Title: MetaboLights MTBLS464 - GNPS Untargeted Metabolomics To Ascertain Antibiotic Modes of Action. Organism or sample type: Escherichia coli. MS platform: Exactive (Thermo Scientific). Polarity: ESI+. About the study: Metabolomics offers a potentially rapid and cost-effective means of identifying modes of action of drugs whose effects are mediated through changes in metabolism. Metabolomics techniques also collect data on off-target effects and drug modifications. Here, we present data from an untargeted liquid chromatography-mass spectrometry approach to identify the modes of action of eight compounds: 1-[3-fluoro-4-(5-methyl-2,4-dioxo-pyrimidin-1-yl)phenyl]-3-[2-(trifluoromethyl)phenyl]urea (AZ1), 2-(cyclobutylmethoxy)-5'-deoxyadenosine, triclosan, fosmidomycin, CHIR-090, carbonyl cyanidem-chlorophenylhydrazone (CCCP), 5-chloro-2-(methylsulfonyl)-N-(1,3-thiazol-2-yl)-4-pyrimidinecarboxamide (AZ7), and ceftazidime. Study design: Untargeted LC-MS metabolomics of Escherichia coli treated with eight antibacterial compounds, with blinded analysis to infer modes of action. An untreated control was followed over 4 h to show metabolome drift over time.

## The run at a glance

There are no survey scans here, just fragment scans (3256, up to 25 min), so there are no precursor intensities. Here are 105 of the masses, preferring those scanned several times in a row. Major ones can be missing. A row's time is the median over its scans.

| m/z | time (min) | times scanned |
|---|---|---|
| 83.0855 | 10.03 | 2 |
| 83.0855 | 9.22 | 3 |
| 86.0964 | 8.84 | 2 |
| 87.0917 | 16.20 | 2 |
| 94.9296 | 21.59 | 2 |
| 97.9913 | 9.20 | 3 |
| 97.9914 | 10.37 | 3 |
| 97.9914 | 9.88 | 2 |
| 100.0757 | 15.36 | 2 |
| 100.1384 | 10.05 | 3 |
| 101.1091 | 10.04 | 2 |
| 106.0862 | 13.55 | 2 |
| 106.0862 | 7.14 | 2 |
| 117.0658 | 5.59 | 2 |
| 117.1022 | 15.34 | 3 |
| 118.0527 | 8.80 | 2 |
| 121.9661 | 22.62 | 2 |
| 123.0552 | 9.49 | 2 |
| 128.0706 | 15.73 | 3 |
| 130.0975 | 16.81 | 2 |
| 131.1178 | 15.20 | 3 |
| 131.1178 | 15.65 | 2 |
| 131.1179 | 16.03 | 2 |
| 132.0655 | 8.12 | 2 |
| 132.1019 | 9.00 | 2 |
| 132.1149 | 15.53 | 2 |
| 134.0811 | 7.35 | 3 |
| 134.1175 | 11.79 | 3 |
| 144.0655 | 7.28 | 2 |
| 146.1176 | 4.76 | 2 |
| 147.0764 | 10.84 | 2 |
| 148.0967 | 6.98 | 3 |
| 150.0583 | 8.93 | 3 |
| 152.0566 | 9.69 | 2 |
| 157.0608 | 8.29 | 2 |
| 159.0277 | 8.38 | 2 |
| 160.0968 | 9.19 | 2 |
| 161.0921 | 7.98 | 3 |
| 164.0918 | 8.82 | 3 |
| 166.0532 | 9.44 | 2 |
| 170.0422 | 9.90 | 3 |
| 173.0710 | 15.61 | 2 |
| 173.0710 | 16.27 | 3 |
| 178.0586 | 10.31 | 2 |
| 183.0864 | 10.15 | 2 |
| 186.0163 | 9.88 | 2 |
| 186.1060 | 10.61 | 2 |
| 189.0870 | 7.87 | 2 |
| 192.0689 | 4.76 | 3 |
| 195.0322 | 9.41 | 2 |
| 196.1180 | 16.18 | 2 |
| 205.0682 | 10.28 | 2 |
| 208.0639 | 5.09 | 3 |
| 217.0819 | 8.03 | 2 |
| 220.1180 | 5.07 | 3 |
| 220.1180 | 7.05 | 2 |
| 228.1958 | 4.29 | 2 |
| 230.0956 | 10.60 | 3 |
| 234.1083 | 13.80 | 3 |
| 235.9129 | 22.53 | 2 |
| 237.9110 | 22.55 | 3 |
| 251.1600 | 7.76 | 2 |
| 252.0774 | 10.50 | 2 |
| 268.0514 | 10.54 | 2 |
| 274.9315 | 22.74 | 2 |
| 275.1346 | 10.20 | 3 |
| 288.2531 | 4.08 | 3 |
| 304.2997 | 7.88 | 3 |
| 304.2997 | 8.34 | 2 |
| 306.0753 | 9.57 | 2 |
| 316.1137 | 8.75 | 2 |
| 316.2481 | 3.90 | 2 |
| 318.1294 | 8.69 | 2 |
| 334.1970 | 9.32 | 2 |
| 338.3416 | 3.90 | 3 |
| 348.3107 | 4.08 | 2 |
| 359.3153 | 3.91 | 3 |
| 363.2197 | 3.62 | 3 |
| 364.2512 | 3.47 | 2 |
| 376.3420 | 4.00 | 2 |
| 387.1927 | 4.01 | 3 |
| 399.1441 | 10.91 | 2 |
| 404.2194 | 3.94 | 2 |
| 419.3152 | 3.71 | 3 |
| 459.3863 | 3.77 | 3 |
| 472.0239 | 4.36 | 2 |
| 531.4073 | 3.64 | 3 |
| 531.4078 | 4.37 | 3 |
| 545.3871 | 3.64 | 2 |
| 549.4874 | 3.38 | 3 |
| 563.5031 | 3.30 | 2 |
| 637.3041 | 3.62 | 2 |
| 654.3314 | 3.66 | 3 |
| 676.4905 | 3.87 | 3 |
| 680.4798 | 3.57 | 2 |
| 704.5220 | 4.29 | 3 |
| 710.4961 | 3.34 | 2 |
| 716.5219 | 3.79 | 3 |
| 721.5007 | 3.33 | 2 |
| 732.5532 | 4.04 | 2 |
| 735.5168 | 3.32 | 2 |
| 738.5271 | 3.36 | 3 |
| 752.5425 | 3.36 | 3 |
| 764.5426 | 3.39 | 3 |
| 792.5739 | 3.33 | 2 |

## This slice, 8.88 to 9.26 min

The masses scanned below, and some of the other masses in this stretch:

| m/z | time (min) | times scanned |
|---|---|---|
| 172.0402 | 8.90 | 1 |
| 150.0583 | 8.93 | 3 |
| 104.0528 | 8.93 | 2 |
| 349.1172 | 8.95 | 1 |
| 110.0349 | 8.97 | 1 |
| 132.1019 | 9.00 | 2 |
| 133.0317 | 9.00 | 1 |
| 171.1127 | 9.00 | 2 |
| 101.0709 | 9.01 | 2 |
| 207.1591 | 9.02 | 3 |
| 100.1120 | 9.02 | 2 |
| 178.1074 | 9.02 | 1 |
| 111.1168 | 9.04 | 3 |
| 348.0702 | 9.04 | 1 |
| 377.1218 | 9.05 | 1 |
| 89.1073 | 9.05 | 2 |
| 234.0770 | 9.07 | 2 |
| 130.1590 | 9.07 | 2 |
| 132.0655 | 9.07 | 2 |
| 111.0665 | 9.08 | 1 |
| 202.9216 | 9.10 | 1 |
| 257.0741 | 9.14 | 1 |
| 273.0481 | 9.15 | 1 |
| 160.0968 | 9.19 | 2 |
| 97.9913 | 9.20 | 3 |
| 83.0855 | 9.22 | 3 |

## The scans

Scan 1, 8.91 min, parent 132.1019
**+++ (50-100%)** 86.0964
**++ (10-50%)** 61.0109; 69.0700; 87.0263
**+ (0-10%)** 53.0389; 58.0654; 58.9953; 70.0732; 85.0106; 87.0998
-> Ion C6H14NO2+, likely [M+H]+ of C6H13NO2; structure open. Confidence 0.92.
Peak assignments: 69.0700 C5H9+ loss of CH5NO2 | 86.0964 C5H12N+ loss of CH2O2
Chance of each structure for C6H13NO2 [M+H]+: 13% Isoleucine, CCC(C)C(N)C(=O)O | 5% Norleucine, CCCCC(N)C(=O)O | 4% Leucine, CC(C)CC(N)C(=O)O | 78% something else

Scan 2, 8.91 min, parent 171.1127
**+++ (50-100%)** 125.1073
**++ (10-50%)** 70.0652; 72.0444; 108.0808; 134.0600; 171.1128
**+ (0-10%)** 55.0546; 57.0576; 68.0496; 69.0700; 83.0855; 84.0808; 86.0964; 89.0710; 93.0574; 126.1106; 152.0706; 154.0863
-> Ion C8H15N2O2+, likely [M+H]+ of C8H14N2O2; structure open. Confidence 0.94. Class: Carboxylic acids and derivatives.
Peak assignments: 55.0546 C4H7+ | 70.0652 C4H8N+ | 72.0444 C3H6NO+ loss of C5H9NO | 83.0855 C6H11+ loss of C2H4N2O2 | 84.0808 C5H10N+ loss of C3H5NO2 | 108.0808 C7H10N+ loss of CH5NO2 | 125.1073 C7H13N2+ loss of CH2O2 | 154.0863 C8H12NO2+ loss of NH3 | 171.1128 C8H15N2O2+ precursor

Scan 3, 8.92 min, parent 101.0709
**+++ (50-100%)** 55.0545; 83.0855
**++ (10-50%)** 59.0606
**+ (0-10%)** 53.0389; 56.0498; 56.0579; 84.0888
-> Ion formula probably C4H9N2O+.

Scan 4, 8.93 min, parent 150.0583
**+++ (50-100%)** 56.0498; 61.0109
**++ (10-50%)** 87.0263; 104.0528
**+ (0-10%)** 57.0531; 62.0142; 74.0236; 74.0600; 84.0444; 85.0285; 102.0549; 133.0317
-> Methionine, C5H11NO2S, [M+H]+, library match (level 2). SMILES CSCCC(N)C(=O)O.
Peak assignments: 56.0498 C3H6N+ loss of C2H6O2S | 61.0109 C2H5S+ loss of C3H7NO2 | 74.0236 C2H4NO2+ loss of C3H8S | 74.0600 C3H8NO+ loss of C2H4OS | 84.0444 C4H6NO+ | 85.0285 C4H5O2+ | 87.0263 C4H7S+ loss of CH5NO2 | 102.0549 C4H8NO2+ loss of CH4S | 104.0528 C4H10NS+ loss of CH2O2 | 133.0317 C5H9O2S+ loss of NH3

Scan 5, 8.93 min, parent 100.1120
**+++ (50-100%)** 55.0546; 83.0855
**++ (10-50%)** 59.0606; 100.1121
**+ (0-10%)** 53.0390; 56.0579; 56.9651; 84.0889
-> Ion formula C6H14N+; adduct and structure open. Confidence 1.00.
Peak assignments: 55.0546 C4H7+ loss of C2H7N | 83.0855 C6H11+ loss of NH3 | 100.1121 C6H14N+ precursor

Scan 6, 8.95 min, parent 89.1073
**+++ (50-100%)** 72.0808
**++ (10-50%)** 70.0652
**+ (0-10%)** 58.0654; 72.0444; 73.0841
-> Ion C4H13N2+, likely [M+H]+ of C4H12N2; structure open. Confidence 0.88.
Peak assignments: 72.0808 C4H10N+ loss of NH3
Chance of each structure for C4H12N2 [M+H]+: 45% Putrescine, NCCCCN | 55% something else

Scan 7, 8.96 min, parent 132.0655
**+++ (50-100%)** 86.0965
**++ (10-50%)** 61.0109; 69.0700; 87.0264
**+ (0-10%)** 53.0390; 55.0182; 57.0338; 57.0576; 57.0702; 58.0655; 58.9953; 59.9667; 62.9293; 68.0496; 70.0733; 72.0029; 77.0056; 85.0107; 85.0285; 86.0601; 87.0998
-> Ion formula probably C5H10NO3+. Much of the strong signal is not assigned to this ion.

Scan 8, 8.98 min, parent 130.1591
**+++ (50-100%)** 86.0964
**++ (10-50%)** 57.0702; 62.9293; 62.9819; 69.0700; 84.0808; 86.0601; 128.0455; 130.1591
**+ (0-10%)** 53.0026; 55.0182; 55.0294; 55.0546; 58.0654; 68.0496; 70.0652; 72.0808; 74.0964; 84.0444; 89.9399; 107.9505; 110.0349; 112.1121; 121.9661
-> Ion formula C8H20N+; adduct and structure open. Confidence 1.00.
Peak assignments: 57.0702 C4H9+ loss of C4H11N | 58.0654 C3H8N+ loss of C5H12 | 69.0700 C5H9+ | 72.0808 C4H10N+ loss of C4H10 | 74.0964 C4H12N+ loss of C4H8 | 86.0964 C5H12N+ loss of C3H8 | 130.1591 C8H20N+ precursor

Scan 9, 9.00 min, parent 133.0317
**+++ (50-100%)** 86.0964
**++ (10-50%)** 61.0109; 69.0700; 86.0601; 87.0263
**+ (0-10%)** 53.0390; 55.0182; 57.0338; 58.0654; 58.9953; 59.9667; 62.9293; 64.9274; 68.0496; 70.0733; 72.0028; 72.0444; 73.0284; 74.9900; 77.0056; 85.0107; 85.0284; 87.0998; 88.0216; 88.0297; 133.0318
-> Elutes with scan 4, and together they fit one molecule, C5H11NO2S, as [M+H]+ there and [M+H-NH3]+ here. Without that clue: Losses from the precursor: CH2O2 to 87.0263. Fragments with one fitting formula: 69.0700 C5H9+, 53.0390 C4H5+.

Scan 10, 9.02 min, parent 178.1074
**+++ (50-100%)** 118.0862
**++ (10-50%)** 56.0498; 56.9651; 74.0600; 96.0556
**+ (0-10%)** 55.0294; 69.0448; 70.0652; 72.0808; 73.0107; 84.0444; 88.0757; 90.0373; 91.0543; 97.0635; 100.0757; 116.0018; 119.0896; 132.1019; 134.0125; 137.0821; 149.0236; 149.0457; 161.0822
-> Tentatively 3-[bis(2-hydroxyethyl)amino]propanoic acid, O=C(O)CCN(CCO)CCO (C7H15NO4, [M+H]+). Confidence 0.70.
Peak assignments: 56.0498 C3H6N+ | 70.0652 C4H8N+ | 74.0600 C3H8NO+ | 84.0444 C4H6NO+ | 88.0757 C4H10NO+ loss of C3H6O3 | 100.0757 C5H10NO+ loss of C2H6O3 | 118.0862 C5H12NO2+ loss of C2H4O2
Chance of each structure for C7H15NO4 [M+H]+: 70% 3-[bis(2-hydroxyethyl)amino]propanoic acid, O=C(O)CCN(CCO)CCO | 30% something else

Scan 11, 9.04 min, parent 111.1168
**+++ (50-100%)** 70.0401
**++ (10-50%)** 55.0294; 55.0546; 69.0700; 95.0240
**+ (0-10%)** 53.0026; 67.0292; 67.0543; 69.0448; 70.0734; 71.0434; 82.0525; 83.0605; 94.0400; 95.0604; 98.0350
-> Ion formula C8H15+; adduct and structure open. Much of the strong signal is not assigned to this ion.

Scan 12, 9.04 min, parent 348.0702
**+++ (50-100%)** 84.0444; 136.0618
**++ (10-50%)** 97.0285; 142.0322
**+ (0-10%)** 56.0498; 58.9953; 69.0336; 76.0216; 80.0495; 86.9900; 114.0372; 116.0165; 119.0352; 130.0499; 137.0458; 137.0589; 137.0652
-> Ion C10H15N5O7P+, likely [M+H]+ of C10H14N5O7P; structure open. Confidence 0.89.
Peak assignments: 56.0498 C3H6N+ | 80.0495 C5H6N+ | 84.0444 C4H6NO+ | 97.0285 C5H5O2+ | 130.0499 C5H8NO3+ | 136.0618 C5H6N5+ | 137.0458 C5H5N4O+
Chance of each structure for C10H14N5O7P [M+H]+: 22% 2'-Adenylic acid, Nc1ncnc2c1ncn2C1OC(CO)C(O)C1OP(=O)(O)O | 13% adenosine 5'-monophosphate, Nc1ncnc2c1ncn2C1OC(COP(=O)(O)O)C(O)C1O | 10% Alpha-adenosine monophosphate, Nc1ncnc2ncn(C3OC(COP(=O)(O)O)C(O)C3O)c12 | 7% N=c1ncn(C2OC(COP(=O)(O)O)C(O)C2O)c2nc[nH]c12 | 5% 3'-AMP, Nc1ncnc2c1ncn2C1OC(CO)C(OP(=O)(O)O)C1O | 43% something else

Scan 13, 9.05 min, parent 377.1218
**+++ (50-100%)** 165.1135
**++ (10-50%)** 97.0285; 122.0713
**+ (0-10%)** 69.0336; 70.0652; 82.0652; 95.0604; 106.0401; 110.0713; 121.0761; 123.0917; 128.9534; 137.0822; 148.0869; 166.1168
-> Formula candidates: C18H16F3N4O2+, score 0.25. Fragments with one fitting formula: 165.1135 C8H13N4+, 148.0869 C8H10N3+, 137.0822 C6H9N4+, 122.0713 C6H8N3+, 121.0761 C7H9N2+, 97.0285 C5H5O2+, 95.0604 C5H7N2+.

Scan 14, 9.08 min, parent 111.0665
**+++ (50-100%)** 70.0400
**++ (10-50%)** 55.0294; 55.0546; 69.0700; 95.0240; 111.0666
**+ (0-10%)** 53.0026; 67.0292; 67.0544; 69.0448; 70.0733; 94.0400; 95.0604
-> Ion formula C4H7N4+; adduct and structure open. Confidence 1.00.
Peak assignments: 55.0294 C2H3N2+ loss of C2H4N2 | 69.0448 C3H5N2+ loss of CH2N2 | 94.0400 C4H4N3+ loss of NH3 | 111.0666 C4H7N4+ precursor

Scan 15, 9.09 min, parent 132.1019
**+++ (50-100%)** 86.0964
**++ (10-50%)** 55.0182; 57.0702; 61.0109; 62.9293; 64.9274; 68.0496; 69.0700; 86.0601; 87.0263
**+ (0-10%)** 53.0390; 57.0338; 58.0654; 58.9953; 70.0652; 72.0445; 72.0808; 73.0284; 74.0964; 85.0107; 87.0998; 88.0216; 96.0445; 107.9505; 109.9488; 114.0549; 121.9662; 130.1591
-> Ion C6H14NO2+, likely [M+H]+ of C6H13NO2; structure open. Confidence 0.90.
Peak assignments: 53.0390 C4H5+ | 55.0182 C3H3O+ | 57.0702 C4H9+ loss of C2H5NO2 | 58.0654 C3H8N+ loss of C3H6O2 | 68.0496 C4H6N+ | 69.0700 C5H9+ loss of CH5NO2 | 72.0445 C3H6NO+ loss of C3H8O | 72.0808 C4H10N+ loss of C2H4O2 | 73.0284 C3H5O2+ loss of C3H9N | 86.0601 C4H8NO+ loss of C2H6O | 86.0964 C5H12N+ loss of CH2O2

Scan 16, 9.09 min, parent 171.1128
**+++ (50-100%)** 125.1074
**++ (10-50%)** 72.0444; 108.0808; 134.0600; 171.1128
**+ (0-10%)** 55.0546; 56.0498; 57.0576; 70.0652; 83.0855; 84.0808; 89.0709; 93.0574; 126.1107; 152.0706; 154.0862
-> Ion C8H15N2O2+, likely [M+H]+ of C8H14N2O2; structure open. Confidence 0.95. Class: Carboxylic acids and derivatives.
Peak assignments: 55.0546 C4H7+ | 70.0652 C4H8N+ | 72.0444 C3H6NO+ loss of C5H9NO | 83.0855 C6H11+ loss of C2H4N2O2 | 84.0808 C5H10N+ loss of C3H5NO2 | 108.0808 C7H10N+ loss of CH5NO2 | 125.1074 C7H13N2+ loss of CH2O2 | 154.0862 C8H12NO2+ loss of NH3 | 171.1128 C8H15N2O2+ precursor

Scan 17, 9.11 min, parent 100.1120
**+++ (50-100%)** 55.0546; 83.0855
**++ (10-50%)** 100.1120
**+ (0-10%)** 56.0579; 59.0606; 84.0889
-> Ion formula C6H14N+; adduct and structure open. Confidence 1.00. Class: Organonitrogen compounds.
Peak assignments: 55.0546 C4H7+ loss of C2H7N | 83.0855 C6H11+ loss of NH3 | 100.1120 C6H14N+ precursor

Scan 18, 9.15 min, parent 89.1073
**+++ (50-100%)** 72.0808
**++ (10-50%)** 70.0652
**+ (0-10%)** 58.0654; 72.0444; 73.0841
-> Ion C4H13N2+, likely [M+H]+ of C4H12N2; structure open. Confidence 0.88.
Peak assignments: 72.0808 C4H10N+ loss of NH3
Chance of each structure for C4H12N2 [M+H]+: 45% Putrescine, NCCCCN | 55% something else

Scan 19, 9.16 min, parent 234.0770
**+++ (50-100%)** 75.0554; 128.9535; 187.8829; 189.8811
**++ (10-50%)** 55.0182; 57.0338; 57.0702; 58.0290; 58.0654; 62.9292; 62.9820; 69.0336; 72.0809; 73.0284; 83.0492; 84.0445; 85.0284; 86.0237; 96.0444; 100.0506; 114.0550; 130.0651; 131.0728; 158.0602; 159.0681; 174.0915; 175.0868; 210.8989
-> Ion formula C7H17NNaO4S+; adduct and structure open. Another ion of the same compound would help confirm this.

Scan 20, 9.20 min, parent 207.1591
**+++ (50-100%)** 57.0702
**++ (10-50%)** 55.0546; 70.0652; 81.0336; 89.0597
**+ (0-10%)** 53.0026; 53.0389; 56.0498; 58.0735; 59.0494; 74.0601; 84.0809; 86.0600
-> Fragments with one fitting formula: 89.0597 C4H9O2+, 84.0809 C5H10N+, 70.0652 C4H8N+, 57.0702 C4H9+. Often a marker: 89.0597 (polyethylene glycol unit), 70.0652 (proline immonium); isomers are possible.

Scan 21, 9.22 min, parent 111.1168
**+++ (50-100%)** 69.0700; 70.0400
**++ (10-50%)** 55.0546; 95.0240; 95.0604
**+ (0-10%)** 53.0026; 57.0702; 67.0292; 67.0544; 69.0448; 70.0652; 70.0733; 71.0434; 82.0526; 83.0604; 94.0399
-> Ion formula C8H15+; adduct and structure open. Much of the strong signal is not assigned to this ion.

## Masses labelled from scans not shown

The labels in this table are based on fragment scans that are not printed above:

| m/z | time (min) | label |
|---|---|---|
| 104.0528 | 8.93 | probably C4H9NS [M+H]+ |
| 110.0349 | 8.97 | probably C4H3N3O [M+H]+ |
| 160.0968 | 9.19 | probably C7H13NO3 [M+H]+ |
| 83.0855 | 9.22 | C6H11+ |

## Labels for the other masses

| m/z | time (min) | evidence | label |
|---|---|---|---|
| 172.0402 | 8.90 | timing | probably [M+Na]+ of the molecule that gives 150.0583 (putatively Methionine) |
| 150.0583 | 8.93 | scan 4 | putatively Methionine, C5H11NO2S [M+H]+ |
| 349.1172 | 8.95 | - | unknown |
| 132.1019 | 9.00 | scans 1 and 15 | probably C6H13NO2 [M+H]+ |
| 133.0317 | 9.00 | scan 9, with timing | probably [M+H-NH3]+ of the molecule that gives 150.0583 (putatively Methionine) |
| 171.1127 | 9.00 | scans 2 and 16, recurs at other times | probably C8H14N2O2 [M+H]+ (perhaps background, or a peak's tail) |
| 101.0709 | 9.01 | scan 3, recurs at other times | tentatively C4H9N2O+ (perhaps background, or a peak's tail) |
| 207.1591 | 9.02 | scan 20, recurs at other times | unknown (perhaps background, or a peak's tail) |
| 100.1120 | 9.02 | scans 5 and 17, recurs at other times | C6H14N+ (perhaps background, or a peak's tail) |
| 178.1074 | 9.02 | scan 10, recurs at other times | tentatively 3-[bis(2-hydroxyethyl)amino]propanoic acid, C7H15NO4 [M+H]+, usually a lab contaminant (perhaps background, or a peak's tail) |
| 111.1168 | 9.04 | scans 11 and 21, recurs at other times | probably C8H15+ (the spectrum may be mixed) (perhaps background, or a peak's tail) |
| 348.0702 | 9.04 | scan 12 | probably C10H14N5O7P [M+H]+ |
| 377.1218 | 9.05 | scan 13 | unknown |
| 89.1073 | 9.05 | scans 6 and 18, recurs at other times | probably C4H12N2 [M+H]+ (perhaps background, or a peak's tail) |
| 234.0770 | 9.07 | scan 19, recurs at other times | probably C7H17NNaO4S+ (perhaps background, or a peak's tail) |
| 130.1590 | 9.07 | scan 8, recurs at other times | C8H20N+ (perhaps background, or a peak's tail) |
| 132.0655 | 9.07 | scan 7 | tentatively C5H10NO3+ (the spectrum may be mixed) |
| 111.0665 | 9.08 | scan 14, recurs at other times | C4H7N4+ (perhaps background, or a peak's tail) |
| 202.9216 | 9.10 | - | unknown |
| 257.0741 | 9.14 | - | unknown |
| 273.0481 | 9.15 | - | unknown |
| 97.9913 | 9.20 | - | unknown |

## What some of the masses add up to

- At 8.93 min, 3 masses probably come from one molecule, putatively Methionine (C5H11NO2S): 150.0583 [M+H]+, 172.0402 [M+Na]+ and 133.0317 [M+H-NH3]+.